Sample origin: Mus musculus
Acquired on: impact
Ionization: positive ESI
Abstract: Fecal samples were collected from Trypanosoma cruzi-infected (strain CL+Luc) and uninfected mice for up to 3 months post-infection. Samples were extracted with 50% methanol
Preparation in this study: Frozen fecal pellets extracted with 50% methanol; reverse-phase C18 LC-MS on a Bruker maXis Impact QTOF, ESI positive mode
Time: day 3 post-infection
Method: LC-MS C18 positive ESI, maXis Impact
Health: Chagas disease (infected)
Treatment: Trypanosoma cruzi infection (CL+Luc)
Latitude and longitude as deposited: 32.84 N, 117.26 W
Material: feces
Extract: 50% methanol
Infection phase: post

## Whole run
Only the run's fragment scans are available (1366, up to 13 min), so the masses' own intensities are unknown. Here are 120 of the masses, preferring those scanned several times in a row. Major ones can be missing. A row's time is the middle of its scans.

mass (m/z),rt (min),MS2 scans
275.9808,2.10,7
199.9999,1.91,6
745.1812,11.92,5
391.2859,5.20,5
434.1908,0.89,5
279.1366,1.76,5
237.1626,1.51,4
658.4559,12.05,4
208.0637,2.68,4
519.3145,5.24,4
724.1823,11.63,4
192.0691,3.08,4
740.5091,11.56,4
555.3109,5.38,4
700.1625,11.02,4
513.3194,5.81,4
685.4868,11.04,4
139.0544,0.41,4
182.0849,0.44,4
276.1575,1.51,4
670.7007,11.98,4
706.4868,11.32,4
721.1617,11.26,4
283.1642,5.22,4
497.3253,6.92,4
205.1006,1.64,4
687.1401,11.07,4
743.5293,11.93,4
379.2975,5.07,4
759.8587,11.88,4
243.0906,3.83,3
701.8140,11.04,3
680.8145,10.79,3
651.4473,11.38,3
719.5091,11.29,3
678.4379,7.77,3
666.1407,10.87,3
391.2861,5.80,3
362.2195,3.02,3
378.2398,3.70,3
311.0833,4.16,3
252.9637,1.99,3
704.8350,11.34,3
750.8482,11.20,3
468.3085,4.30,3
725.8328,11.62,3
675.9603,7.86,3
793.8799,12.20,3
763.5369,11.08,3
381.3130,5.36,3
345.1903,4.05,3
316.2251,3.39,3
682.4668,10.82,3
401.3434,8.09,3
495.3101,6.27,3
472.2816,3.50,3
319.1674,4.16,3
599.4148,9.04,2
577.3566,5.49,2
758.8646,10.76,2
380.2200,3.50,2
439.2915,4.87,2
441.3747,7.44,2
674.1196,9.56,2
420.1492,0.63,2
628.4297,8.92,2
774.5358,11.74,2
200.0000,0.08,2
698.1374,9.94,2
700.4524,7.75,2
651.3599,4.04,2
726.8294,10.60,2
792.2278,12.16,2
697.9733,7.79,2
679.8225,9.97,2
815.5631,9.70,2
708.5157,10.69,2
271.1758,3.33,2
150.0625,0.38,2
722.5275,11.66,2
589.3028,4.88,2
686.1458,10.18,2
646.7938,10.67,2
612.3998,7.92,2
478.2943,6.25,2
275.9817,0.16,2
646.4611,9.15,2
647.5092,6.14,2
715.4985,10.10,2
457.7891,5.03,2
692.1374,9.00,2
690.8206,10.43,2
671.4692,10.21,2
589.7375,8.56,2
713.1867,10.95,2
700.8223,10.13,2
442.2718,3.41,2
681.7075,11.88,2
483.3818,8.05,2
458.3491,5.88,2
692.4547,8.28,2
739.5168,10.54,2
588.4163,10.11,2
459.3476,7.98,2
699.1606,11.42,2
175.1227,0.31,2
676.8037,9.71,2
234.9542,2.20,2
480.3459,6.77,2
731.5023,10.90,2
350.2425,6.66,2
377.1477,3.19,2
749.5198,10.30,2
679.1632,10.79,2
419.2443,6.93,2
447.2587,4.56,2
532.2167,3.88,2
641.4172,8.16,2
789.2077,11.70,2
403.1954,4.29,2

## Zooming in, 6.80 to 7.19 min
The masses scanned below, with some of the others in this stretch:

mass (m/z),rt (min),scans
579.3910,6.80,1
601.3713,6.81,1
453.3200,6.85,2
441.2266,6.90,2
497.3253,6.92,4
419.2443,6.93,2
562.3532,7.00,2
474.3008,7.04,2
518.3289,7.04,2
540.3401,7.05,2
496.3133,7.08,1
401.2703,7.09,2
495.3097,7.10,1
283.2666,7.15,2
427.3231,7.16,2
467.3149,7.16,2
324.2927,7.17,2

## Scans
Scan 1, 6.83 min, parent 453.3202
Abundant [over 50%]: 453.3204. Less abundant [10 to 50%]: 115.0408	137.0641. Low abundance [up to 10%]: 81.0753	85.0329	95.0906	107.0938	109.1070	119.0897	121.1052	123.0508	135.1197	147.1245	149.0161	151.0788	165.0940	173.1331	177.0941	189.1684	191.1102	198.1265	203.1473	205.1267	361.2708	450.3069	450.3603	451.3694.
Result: Composition C24H46NaO6+; not identified further. This scan alone may not settle the call.

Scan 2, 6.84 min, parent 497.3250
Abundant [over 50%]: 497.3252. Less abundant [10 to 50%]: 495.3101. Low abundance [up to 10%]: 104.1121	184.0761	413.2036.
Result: Ion formula probably C29H46NaO5+. This scan alone may not settle the call.

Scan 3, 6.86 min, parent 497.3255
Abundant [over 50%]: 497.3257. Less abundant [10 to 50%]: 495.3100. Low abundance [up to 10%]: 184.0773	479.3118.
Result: Ion formula probably C29H46NaO5+. This scan alone may not settle the call.

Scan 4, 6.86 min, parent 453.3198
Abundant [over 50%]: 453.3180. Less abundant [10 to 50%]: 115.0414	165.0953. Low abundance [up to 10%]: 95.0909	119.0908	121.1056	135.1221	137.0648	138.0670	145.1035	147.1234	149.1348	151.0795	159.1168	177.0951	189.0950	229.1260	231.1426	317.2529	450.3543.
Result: Composition C24H46NaO6+; not identified further. This scan alone may not settle the call.

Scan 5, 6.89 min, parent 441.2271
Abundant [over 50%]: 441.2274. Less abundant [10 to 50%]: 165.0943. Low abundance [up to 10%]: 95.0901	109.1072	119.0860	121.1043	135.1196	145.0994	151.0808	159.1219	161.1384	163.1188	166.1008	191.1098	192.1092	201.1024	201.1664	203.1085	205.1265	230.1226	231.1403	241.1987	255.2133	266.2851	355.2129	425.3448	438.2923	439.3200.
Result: [M+Na]+ of C24H34O6: COCC(Cc1ccc(OC)c(OC)c1)C(COC)Cc1ccc(OC)c(OC)c1, or an isomer much like it. This scan alone may not settle the call.
Possible structures for C24H34O6 [M+Na]+ (probability): COCC(Cc1ccc(OC)c(OC)c1)C(COC)Cc1ccc(OC)c(OC)c1 0.18 | other 0.82
Peak formulas, by exact mass: m/z 135.1196 C10H15+ | m/z 165.0943 C10H13O2+ | m/z 191.1098 C12H15O2+ | m/z 201.1664 C15H21+ | m/z 203.1085 C13H15O2+ | m/z 205.1265 C13H17O2+ | m/z 241.1987 C18H25+ | m/z 441.2274 C24H34NaO6+ (precursor)

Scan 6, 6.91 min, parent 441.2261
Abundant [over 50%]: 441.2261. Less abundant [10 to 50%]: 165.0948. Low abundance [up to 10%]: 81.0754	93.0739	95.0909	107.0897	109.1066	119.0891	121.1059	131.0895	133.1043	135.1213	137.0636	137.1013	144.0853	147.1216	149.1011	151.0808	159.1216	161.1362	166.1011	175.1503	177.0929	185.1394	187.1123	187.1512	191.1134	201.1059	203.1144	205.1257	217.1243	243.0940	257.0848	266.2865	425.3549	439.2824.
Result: Ion formula probably C24H34NaO6+. This scan alone may not settle the call.

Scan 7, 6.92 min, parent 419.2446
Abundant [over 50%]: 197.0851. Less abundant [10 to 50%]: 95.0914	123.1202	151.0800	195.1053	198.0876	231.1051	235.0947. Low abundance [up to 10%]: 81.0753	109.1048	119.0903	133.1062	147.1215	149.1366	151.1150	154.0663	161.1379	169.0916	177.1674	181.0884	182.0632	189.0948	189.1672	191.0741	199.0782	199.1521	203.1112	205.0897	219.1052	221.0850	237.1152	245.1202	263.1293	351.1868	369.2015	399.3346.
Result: Appears at about the same time as scan 5, and together they fit one molecule, C24H34O6, as [M+Na]+ there and [M+H]+ here. The ion is then C24H35O6+.

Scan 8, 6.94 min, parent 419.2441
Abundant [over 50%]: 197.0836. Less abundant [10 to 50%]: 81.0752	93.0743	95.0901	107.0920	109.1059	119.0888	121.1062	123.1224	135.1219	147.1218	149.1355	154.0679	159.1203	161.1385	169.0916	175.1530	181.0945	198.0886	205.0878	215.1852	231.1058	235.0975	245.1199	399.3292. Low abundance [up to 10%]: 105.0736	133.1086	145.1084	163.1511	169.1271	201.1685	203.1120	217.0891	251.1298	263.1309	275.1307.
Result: Comes out with scan 5, and together they fit one molecule, C24H34O6, as [M+Na]+ there and [M+H]+ here. That would make the ion C24H35O6+.

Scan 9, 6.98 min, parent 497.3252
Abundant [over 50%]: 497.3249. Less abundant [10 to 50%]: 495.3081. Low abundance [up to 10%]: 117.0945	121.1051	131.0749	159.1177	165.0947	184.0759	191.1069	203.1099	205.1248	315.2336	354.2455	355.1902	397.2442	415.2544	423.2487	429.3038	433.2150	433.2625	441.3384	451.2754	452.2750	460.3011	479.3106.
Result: Ion formula probably C29H46NaO5+. This scan alone may not settle the call.

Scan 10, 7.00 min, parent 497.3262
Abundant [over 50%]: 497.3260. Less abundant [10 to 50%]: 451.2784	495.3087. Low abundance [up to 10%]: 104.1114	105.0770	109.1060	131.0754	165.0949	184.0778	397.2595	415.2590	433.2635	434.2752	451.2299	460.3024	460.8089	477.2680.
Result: Ion formula probably C29H46NaO5+. This scan alone may not settle the call.

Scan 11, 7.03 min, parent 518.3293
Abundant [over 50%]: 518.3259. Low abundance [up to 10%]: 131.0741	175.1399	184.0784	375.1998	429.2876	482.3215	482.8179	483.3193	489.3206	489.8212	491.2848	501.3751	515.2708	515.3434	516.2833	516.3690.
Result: Ion formula probably C26H49NO7P+. This scan alone may not settle the call.

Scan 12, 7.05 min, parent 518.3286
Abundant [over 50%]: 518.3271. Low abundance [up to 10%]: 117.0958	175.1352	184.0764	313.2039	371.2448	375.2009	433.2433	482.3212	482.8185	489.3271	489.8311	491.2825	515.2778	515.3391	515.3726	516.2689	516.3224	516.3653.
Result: Ion formula probably C26H49NO7P+. This scan alone may not settle the call.

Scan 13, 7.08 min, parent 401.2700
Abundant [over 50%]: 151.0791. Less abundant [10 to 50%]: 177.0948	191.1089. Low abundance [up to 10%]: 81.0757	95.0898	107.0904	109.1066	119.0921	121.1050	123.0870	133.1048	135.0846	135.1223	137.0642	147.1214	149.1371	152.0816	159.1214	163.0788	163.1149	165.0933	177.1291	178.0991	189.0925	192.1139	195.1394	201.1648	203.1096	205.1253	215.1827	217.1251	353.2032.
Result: Ion formula probably C25H37O4+. This scan alone may not settle the call. Much of the strong signal is not assigned to this ion.

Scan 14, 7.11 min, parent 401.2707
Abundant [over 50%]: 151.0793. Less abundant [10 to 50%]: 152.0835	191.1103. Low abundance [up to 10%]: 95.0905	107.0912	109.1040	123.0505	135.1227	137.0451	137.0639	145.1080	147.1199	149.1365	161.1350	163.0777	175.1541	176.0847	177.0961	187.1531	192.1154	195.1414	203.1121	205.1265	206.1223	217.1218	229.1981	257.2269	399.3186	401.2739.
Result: Ion formula probably C25H37O4+. Much of the strong signal is not assigned to this ion.

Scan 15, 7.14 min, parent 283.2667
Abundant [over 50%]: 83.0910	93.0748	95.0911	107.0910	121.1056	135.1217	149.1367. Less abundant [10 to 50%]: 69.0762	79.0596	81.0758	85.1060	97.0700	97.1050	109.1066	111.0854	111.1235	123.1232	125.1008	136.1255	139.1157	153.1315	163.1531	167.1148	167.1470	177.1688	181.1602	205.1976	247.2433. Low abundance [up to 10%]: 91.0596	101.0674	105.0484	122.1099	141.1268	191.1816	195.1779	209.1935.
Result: Ion formula probably C18H35O2+. This scan alone may not settle the call. Much of the strong signal is not assigned to this ion.

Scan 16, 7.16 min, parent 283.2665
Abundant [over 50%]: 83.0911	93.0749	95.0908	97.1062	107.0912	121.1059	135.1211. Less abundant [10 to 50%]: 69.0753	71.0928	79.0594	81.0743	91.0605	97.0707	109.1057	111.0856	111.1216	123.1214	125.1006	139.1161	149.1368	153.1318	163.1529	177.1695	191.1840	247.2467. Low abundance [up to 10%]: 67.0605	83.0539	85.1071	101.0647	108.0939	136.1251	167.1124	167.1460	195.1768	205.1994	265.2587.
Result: Ion formula probably C18H35O2+. This scan alone may not settle the call. Much of the strong signal is not assigned to this ion.

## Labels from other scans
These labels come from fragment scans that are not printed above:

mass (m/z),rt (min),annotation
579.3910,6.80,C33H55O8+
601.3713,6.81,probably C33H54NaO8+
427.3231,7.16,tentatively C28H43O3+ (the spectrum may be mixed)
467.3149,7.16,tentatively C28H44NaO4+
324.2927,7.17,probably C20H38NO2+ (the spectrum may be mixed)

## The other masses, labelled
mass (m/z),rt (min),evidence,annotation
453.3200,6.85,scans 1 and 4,probably C24H46NaO6+
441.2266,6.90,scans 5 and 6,"likely COCC(Cc1ccc(OC)c(OC)c1)C(COC)Cc1ccc(OC)c(OC)c1 or an isomer, C24H34O6 [M+Na]+"
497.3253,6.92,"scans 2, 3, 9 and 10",tentatively C29H46NaO5+
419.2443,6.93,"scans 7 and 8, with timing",probably [M+H]+ of the molecule that gives 441.2266 (C24H34O6)
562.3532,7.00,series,"probably a PEG-type polymer or detergent, one of a series with steps of C2H4O"
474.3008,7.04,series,"probably a PEG-type polymer or detergent, one of a series with steps of C2H4O"
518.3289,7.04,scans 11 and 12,"tentatively C26H49NO7P+, in a PEG-type series, so probably a contaminant"
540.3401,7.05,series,"probably a PEG-type polymer or detergent, one of a series with steps of C2H4O"
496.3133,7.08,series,"probably a PEG-type polymer or detergent, one of a series with steps of C2H4O"
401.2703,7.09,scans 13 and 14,tentatively C25H37O4+ (the spectrum may be mixed)
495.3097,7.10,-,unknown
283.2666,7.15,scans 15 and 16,tentatively C18H35O2+ (the spectrum may be mixed)

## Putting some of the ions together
- At 6.90 min, 2 masses probably come from one molecule, likely COCC(Cc1ccc(OC)c(OC)c1)C(COC)Cc1ccc(OC)c(OC)c1 or an isomer (C24H34O6): 441.2266 [M+Na]+ and 419.2443 [M+H]+.